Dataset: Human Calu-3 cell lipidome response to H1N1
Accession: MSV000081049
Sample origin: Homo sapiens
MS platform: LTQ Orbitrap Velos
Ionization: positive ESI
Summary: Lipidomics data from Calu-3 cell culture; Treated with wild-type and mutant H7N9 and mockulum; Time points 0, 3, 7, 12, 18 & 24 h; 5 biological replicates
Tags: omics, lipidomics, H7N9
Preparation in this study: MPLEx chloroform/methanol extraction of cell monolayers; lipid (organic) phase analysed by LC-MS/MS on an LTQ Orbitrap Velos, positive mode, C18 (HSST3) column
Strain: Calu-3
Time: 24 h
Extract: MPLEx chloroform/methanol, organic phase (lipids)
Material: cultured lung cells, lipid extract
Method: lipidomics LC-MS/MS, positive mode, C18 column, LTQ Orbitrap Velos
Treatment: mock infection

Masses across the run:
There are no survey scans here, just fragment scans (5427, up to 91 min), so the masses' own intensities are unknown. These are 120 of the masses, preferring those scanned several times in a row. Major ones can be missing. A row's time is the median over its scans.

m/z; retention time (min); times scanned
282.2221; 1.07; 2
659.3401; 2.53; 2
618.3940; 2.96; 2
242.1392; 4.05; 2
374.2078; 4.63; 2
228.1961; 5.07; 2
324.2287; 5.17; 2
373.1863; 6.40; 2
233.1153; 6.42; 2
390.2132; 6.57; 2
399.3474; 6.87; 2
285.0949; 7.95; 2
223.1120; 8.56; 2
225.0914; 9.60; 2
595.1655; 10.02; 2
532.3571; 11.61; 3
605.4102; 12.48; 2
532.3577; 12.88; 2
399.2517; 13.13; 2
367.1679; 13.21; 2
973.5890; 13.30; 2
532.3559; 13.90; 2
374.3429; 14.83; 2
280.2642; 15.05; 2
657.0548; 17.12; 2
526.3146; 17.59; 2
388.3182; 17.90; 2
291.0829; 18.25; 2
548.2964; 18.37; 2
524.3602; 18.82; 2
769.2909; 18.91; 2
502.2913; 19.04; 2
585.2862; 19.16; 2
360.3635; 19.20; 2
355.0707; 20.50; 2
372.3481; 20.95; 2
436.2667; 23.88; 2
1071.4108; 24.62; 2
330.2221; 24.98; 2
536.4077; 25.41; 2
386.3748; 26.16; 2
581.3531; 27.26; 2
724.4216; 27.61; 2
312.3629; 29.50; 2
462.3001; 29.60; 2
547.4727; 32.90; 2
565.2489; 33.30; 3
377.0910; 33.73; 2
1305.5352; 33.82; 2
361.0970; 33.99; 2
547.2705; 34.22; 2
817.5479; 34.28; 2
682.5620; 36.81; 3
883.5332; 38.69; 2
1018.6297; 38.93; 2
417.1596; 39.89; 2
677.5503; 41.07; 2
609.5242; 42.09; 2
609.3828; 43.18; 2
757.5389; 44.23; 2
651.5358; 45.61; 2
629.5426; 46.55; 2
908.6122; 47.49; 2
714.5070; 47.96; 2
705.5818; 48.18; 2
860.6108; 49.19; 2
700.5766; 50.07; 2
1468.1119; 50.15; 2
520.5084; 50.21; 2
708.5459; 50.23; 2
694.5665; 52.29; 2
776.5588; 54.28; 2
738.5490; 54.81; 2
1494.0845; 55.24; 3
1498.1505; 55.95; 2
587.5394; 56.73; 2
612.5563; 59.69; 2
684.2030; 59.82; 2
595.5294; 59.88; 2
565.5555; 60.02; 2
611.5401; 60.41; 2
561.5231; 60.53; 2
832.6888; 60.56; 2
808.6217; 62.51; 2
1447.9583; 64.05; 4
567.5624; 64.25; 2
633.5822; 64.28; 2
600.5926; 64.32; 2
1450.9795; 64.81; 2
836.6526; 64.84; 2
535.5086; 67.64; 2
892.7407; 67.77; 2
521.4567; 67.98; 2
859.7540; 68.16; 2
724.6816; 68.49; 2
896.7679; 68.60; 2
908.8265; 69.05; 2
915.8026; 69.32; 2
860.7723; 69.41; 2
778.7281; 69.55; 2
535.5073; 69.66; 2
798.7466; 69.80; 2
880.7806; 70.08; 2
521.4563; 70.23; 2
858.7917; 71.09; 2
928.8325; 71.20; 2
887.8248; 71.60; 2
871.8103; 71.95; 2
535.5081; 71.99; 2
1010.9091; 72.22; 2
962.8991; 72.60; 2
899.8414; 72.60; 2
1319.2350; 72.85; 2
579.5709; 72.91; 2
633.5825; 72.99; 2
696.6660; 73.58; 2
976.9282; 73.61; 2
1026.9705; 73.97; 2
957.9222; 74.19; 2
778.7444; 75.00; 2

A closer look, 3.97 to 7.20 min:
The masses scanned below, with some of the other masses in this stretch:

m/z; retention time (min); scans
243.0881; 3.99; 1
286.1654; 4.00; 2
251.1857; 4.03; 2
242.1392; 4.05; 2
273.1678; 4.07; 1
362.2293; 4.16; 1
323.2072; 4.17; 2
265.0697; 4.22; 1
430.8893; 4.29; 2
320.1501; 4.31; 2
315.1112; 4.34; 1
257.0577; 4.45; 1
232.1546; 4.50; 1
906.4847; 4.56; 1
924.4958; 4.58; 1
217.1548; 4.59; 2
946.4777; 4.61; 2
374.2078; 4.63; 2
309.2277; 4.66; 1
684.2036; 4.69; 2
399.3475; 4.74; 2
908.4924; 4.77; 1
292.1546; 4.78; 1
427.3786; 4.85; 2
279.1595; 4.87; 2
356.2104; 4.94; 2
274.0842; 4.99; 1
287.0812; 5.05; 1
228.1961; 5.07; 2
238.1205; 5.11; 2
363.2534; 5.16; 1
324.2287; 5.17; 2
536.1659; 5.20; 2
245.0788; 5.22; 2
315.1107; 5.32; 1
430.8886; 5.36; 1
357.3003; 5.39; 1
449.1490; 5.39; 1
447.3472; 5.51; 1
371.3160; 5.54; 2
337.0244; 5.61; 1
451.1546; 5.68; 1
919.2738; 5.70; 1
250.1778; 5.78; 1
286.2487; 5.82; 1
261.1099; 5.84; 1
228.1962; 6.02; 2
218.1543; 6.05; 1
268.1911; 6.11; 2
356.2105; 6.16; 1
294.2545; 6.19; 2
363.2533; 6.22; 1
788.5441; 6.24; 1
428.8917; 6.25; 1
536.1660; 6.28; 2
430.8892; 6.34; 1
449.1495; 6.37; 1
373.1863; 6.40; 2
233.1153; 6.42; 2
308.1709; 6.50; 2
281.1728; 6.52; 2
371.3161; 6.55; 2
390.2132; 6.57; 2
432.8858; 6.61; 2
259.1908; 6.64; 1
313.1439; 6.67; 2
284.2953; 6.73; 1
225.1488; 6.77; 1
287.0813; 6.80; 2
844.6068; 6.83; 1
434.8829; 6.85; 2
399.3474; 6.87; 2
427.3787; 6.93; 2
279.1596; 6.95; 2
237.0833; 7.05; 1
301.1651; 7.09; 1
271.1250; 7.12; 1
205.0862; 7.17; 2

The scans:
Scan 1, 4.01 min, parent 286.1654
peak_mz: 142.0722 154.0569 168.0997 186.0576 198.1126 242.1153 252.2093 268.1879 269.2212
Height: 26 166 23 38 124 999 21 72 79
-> Tentative formulas, best first: C14H24NO5+, score 0.25. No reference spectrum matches.

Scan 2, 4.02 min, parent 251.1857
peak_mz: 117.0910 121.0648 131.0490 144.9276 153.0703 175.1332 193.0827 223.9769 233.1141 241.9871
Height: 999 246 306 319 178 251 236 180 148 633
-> Likely formula C12H26O5 ([M+H]+, ion C12H27O5+).

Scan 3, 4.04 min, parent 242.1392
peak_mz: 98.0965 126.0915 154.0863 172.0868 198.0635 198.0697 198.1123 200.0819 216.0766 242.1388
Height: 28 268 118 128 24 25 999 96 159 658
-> Ion formula probably C12H20NO4+. Estimated probability 0.65.
Assigned peaks: 126.0915 C7H12NO+; 154.0863 C8H12NO2+; 198.1123 C10H16NO3+; 242.1388 precursor

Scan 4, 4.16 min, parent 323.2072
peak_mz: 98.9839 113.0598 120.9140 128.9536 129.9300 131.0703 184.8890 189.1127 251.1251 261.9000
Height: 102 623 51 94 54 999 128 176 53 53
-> Tentative formulas, best first: C15H31O7+, score 0.42. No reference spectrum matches.

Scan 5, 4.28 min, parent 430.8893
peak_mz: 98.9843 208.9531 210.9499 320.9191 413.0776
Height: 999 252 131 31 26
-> Likely inorganic or metal-containing ion. Estimated probability 0.80.

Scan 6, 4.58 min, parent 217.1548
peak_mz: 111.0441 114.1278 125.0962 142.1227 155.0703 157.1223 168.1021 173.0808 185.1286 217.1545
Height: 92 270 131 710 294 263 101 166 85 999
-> Ion formula probably C10H21N2O3+. Estimated probability 0.69.
Assigned peaks: 111.0441 C6H7O2+; 114.1278 C7H16N+; 125.0962 C8H13O+; 142.1227 C8H16NO+; 157.1223 C9H17O2+; 168.1021 C9H14NO2+; 185.1286 C9H17N2O2+; 217.1545 precursor

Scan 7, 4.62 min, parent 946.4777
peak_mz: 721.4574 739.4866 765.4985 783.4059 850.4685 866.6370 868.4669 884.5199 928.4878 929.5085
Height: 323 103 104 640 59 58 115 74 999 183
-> Ion formula probably C47H73NNaO17+.

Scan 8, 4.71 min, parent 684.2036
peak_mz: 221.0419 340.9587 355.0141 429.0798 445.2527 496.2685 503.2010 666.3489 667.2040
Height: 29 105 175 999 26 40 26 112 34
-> Likely siloxane background ion. This scan alone may not settle the call. Estimated probability 0.93.

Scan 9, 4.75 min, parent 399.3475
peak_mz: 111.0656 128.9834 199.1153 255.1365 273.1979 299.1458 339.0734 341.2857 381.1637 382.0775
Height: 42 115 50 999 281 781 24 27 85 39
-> Composition C24H47O4+; not identified further. This scan alone may not settle the call. Some main peaks are unassigned, so the spectrum may be mixed.

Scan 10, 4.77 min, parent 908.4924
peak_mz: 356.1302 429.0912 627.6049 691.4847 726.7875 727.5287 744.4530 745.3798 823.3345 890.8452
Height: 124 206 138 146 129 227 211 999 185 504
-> Ion formula probably C47H72NO16+. What was isolated is the M+2 isotope of that ion.

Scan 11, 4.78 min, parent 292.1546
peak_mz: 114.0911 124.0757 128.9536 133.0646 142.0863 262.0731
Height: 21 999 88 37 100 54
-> Ion formula probably C16H22NO4+. Estimated probability 0.60.
Assigned peaks: 124.0757 C7H10NO+; 142.0863 C7H12NO2+

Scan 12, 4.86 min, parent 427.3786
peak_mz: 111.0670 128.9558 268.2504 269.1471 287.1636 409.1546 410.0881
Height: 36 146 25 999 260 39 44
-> Composition C26H51O4+; not identified further. This scan alone may not settle the call. Some main peaks are unassigned, so the spectrum may be mixed.

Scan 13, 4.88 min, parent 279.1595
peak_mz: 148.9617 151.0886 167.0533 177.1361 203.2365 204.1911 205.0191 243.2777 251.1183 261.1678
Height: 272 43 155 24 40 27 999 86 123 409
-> Composition C16H23O4+; not identified further. This scan alone may not settle the call. Some main peaks are unassigned, so the spectrum may be mixed.

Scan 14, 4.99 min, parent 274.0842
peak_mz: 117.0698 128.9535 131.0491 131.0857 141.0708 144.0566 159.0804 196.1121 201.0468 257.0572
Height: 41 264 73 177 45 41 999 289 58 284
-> Ion formula probably C11H17NO5P+. Estimated probability 0.50.
Assigned peaks: 117.0698 C9H9+; 131.0491 C9H7O+; 131.0857 C10H11+; 141.0708 C11H9+; 257.0572 C11H14O5P+

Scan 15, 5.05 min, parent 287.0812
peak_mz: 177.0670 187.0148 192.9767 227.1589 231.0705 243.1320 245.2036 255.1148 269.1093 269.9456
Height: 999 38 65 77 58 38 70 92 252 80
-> Likely formula C9H20O6P2 ([M+H]+, ion C9H21O6P2+). Estimated probability 0.71.
Ranked candidates for C9H20O6P2 [M+H]+: 0.39 CCC1(COP(C)(=O)OC)COP(C)(=O)OC1; 0.04 2,5-bis(dimethoxyphosphoryl)pent-2-ene, COP(=O)(CCC=C(C)P(=O)(OC)OC)OC; 0.57 none of these
Assigned peaks: 177.0670 C7H14O3P+

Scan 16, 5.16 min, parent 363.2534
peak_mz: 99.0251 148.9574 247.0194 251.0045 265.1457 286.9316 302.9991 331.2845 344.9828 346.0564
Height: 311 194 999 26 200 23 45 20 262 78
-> Ion formula probably C22H35O4+. This scan alone may not settle the call. Some main peaks are unassigned, so the spectrum may be mixed.

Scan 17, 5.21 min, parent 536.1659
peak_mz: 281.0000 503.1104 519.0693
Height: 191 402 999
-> Likely siloxane background ion. This scan alone may not settle the call. Estimated probability 0.93.

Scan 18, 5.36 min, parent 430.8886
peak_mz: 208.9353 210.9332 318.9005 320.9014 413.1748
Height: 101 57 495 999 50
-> Likely inorganic or metal-containing ion. This scan alone may not settle the call. Estimated probability 0.78.

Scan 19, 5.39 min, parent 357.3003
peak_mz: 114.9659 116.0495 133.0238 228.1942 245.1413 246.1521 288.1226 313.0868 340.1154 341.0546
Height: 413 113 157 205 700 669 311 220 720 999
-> Composition C21H41O4+; not identified further. This scan alone may not settle the call. Some main peaks are unassigned, so the spectrum may be mixed.

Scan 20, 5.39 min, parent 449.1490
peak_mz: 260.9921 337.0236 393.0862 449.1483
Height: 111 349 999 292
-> Ion formula probably C19H31O8P2+. This scan alone may not settle the call. Estimated probability 0.68.
Ranked candidates for C19H30O8P2 [M+H]+: 0.32 CC(C)(C)c1ccc(OP2(=O)OCC3(COP(=O)(O)OC3)CO2)c(C(C)(C)C)c1; 0.68 none of these
Assigned peaks: 260.9921 C5H11O8P2+; 337.0236 C11H15O8P2+; 393.0862 C15H23O8P2+; 449.1483 precursor

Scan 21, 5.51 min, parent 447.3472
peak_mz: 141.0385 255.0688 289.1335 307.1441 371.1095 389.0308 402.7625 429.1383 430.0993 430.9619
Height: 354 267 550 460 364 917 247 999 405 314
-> Ion formula probably C28H47O4+. Some main peaks are unassigned, so the spectrum may be mixed.

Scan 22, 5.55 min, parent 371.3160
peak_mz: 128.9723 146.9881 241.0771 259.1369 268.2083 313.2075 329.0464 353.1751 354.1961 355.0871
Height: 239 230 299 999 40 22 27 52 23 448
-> Composition C22H43O4+; not identified further. This scan alone may not settle the call. Some main peaks are unassigned, so the spectrum may be mixed.

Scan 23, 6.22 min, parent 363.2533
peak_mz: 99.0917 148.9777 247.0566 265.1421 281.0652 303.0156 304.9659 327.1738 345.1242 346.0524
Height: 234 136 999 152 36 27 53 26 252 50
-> Composition C22H35O4+; not identified further. This scan alone may not settle the call. Some main peaks are unassigned, so the spectrum may be mixed.

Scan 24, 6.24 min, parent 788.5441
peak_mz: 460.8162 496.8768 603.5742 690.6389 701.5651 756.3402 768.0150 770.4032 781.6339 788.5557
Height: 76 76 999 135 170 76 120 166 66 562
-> Ion formula probably C42H79NO10P+. Estimated probability 0.70. Class: Glycerophospholipids.
Assigned peaks: 603.5742 C40H75O3+

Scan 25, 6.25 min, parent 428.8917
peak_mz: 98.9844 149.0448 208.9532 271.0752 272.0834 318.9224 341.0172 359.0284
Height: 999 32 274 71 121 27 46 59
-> Composition C9H16Cl6O4P+; not identified further.

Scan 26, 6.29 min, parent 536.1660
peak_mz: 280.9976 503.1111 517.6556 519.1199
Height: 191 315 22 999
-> Likely siloxane background ion. This scan alone may not settle the call. Estimated probability 0.93.

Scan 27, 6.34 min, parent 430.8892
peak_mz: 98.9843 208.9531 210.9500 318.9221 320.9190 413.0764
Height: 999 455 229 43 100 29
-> Likely inorganic or metal-containing ion. Estimated probability 0.80.

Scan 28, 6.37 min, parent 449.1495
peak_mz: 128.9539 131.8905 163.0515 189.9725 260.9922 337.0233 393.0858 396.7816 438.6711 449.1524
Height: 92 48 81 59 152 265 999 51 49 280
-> Ion formula probably C19H31O8P2+. This scan alone may not settle the call. Estimated probability 0.71.
Ranked candidates for C19H30O8P2 [M+H]+: 0.32 CC(C)(C)c1ccc(OP2(=O)OCC3(COP(=O)(O)OC3)CO2)c(C(C)(C)C)c1; 0.68 none of these
Assigned peaks: 163.0515 C6H12O3P+; 260.9922 C5H11O8P2+; 337.0233 C11H15O8P2+; 393.0858 C15H23O8P2+; 449.1524 precursor

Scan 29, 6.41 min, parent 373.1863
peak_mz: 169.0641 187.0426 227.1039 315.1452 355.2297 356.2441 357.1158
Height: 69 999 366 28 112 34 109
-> Composition C18H29O8+; not identified further. This scan alone may not settle the call. Some main peaks are unassigned, so the spectrum may be mixed.

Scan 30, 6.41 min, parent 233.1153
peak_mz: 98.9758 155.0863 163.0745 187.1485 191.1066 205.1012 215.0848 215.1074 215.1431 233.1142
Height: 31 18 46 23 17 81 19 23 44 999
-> Ion formula probably C12H18NaO3+. This spectrum alone may not be enough to confirm it.

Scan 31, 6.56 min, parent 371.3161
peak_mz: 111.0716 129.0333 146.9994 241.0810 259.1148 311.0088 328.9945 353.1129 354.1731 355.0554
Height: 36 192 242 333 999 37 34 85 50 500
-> Composition C22H43O4+; not identified further. This scan alone may not settle the call. Some main peaks are unassigned, so the spectrum may be mixed.

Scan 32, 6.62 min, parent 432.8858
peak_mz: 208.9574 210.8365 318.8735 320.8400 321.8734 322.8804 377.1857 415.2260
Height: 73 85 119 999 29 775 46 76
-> Likely inorganic or metal-containing ion. Estimated probability 0.80.

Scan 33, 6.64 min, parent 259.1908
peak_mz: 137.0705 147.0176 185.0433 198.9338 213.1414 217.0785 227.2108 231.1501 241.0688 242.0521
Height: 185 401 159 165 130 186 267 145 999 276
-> Ion formula probably C14H27O4+. This scan alone may not settle the call. Some main peaks are unassigned, so the spectrum may be mixed.

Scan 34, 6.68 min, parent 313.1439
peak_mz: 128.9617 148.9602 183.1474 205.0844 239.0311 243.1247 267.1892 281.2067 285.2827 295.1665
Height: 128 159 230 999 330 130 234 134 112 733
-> Composition C19H21O4+; not identified further. This scan alone may not settle the call. Some main peaks are unassigned, so the spectrum may be mixed.

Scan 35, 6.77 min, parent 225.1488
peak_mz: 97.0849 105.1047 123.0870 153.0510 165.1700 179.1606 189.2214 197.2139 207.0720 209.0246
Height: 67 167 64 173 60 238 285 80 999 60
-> Composition C13H21O3+; not identified further. This scan alone may not settle the call. Some main peaks are unassigned, so the spectrum may be mixed.

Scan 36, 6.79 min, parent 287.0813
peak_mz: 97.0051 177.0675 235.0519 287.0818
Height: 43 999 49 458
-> Ion formula probably C9H21O6P2+. Estimated probability 0.67.
Ranked candidates for C9H20O6P2 [M+H]+: 0.29 CCC1(COP(C)(=O)OC)COP(C)(=O)OC1; 0.71 none of these
Assigned peaks: 97.0051 CH6O3P+; 177.0675 C7H14O3P+; 287.0818 precursor

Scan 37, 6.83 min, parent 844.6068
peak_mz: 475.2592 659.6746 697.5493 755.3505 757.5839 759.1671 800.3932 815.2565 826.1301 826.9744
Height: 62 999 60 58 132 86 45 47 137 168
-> Ion formula probably C46H87NO10P+. This scan alone may not settle the call.

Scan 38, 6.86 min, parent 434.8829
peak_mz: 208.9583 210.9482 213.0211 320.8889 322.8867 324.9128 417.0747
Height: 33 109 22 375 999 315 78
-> Likely inorganic or metal-containing ion. Estimated probability 0.80.

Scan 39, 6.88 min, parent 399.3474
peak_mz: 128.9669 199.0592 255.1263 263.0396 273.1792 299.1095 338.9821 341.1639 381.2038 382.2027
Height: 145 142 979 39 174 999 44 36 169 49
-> Composition C24H47O4+; not identified further. This scan alone may not settle the call. Some main peaks are unassigned, so the spectrum may be mixed.

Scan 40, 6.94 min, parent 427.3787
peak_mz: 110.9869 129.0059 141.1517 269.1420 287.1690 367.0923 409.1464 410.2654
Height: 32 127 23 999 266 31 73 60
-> Composition C26H51O4+; not identified further. This scan alone may not settle the call. Some main peaks are unassigned, so the spectrum may be mixed.

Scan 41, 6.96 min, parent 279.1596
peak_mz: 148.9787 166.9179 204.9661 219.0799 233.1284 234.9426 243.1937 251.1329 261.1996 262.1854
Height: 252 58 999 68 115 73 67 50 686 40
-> Composition C16H23O4+; not identified further. This scan alone may not settle the call. Some main peaks are unassigned, so the spectrum may be mixed.

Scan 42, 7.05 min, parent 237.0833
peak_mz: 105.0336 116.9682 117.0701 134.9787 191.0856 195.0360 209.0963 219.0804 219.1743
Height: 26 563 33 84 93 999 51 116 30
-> Likely inorganic or metal-containing ion. This scan alone may not settle the call. Estimated probability 0.91.

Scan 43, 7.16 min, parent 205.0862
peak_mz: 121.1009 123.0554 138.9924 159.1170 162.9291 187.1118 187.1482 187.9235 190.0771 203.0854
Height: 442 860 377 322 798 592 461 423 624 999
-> Ion formula probably C12H13O3+. This spectrum alone may not be enough to confirm it.

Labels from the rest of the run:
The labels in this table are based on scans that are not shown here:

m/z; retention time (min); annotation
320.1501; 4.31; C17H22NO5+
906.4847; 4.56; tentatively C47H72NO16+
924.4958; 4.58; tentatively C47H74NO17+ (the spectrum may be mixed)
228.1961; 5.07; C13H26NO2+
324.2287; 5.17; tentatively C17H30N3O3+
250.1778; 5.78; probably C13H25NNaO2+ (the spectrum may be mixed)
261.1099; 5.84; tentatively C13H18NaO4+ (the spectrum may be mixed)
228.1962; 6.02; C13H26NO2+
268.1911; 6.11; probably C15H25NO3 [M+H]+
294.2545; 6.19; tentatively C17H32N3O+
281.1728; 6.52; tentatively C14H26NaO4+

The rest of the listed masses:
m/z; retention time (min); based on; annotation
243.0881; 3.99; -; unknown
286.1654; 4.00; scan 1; unknown
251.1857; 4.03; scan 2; probably C12H26O5 [M+H]+
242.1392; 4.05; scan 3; tentatively C12H20NO4+
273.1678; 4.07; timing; probably [M+Na]+ of the molecule that gives 251.1857 (C12H26O5)
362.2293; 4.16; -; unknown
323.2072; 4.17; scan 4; unknown
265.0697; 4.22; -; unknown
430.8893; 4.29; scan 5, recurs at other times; probably an inorganic or metal-containing ion (perhaps background, or a peak's tail)
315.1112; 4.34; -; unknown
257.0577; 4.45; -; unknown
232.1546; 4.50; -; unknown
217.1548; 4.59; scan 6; tentatively C10H21N2O3+
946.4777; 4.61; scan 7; tentatively C47H73NNaO17+
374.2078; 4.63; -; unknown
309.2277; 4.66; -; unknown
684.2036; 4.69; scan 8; probably a siloxane background ion
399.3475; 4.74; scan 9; probably C24H47O4+ (the spectrum may be mixed)
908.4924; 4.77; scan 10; perhaps an isotope peak of C47H72NO16+
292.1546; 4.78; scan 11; tentatively C16H22NO4+
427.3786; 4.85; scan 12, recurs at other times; probably C26H51O4+ (the spectrum may be mixed) (perhaps background, or a peak's tail)
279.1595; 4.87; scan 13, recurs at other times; probably C16H23O4+ (the spectrum may be mixed) (perhaps background, or a peak's tail)
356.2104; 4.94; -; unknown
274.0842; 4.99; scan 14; tentatively C11H17NO5P+
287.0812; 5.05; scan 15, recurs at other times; probably C9H20O6P2 [M+H]+ (perhaps background, or a peak's tail)
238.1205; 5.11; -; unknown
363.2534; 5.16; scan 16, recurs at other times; tentatively C22H35O4+ (the spectrum may be mixed) (perhaps background, or a peak's tail)
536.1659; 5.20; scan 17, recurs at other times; probably a siloxane background ion (perhaps background, or a peak's tail)
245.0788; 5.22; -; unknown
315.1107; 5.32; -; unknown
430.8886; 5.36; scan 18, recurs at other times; probably an inorganic or metal-containing ion (perhaps background, or a peak's tail)
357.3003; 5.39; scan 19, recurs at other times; probably C21H41O4+ (the spectrum may be mixed) (perhaps background, or a peak's tail)
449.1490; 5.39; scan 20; tentatively C19H31O8P2+
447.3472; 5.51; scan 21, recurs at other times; tentatively C28H47O4+ (the spectrum may be mixed) (perhaps background, or a peak's tail)
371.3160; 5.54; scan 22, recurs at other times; probably C22H43O4+ (the spectrum may be mixed) (perhaps background, or a peak's tail)
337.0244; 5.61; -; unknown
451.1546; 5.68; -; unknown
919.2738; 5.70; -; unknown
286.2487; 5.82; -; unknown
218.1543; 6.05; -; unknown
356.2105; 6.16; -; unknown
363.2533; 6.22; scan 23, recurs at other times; probably C22H35O4+ (the spectrum may be mixed) (perhaps background, or a peak's tail)
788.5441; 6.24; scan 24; tentatively C42H79NO10P+
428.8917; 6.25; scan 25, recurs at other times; probably C9H16Cl6O4P+ (perhaps background, or a peak's tail)
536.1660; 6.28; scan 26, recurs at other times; probably a siloxane background ion (perhaps background, or a peak's tail)
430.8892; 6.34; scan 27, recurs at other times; probably an inorganic or metal-containing ion (perhaps background, or a peak's tail)
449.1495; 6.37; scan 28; tentatively C19H31O8P2+
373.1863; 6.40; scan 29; probably C18H29O8+ (the spectrum may be mixed)
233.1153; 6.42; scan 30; tentatively C12H18NaO3+
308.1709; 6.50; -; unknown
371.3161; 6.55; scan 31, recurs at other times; probably C22H43O4+ (the spectrum may be mixed) (perhaps background, or a peak's tail)
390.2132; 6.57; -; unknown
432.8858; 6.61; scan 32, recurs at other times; probably an inorganic or metal-containing ion (perhaps background, or a peak's tail)
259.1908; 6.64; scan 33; tentatively C14H27O4+ (the spectrum may be mixed)
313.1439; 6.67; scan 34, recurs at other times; probably C19H21O4+ (the spectrum may be mixed) (perhaps background, or a peak's tail)
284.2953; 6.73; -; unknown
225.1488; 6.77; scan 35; probably C13H21O3+ (the spectrum may be mixed)
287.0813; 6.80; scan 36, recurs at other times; tentatively C9H21O6P2+ (perhaps background, or a peak's tail)
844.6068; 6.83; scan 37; tentatively C46H87NO10P+
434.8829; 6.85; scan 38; probably an inorganic or metal-containing ion
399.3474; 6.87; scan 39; probably C24H47O4+ (the spectrum may be mixed)
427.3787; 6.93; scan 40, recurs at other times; probably C26H51O4+ (the spectrum may be mixed) (perhaps background, or a peak's tail)
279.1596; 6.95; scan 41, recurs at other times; probably C16H23O4+ (the spectrum may be mixed) (perhaps background, or a peak's tail)
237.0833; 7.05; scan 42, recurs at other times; probably an inorganic or metal-containing ion (perhaps background, or a peak's tail)
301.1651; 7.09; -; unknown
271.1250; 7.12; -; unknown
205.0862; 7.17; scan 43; tentatively C12H13O3+

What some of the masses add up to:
- At 4.03 min, 2 masses probably come from one molecule, C12H26O5: 251.1857 [M+H]+ and 273.1678 [M+Na]+.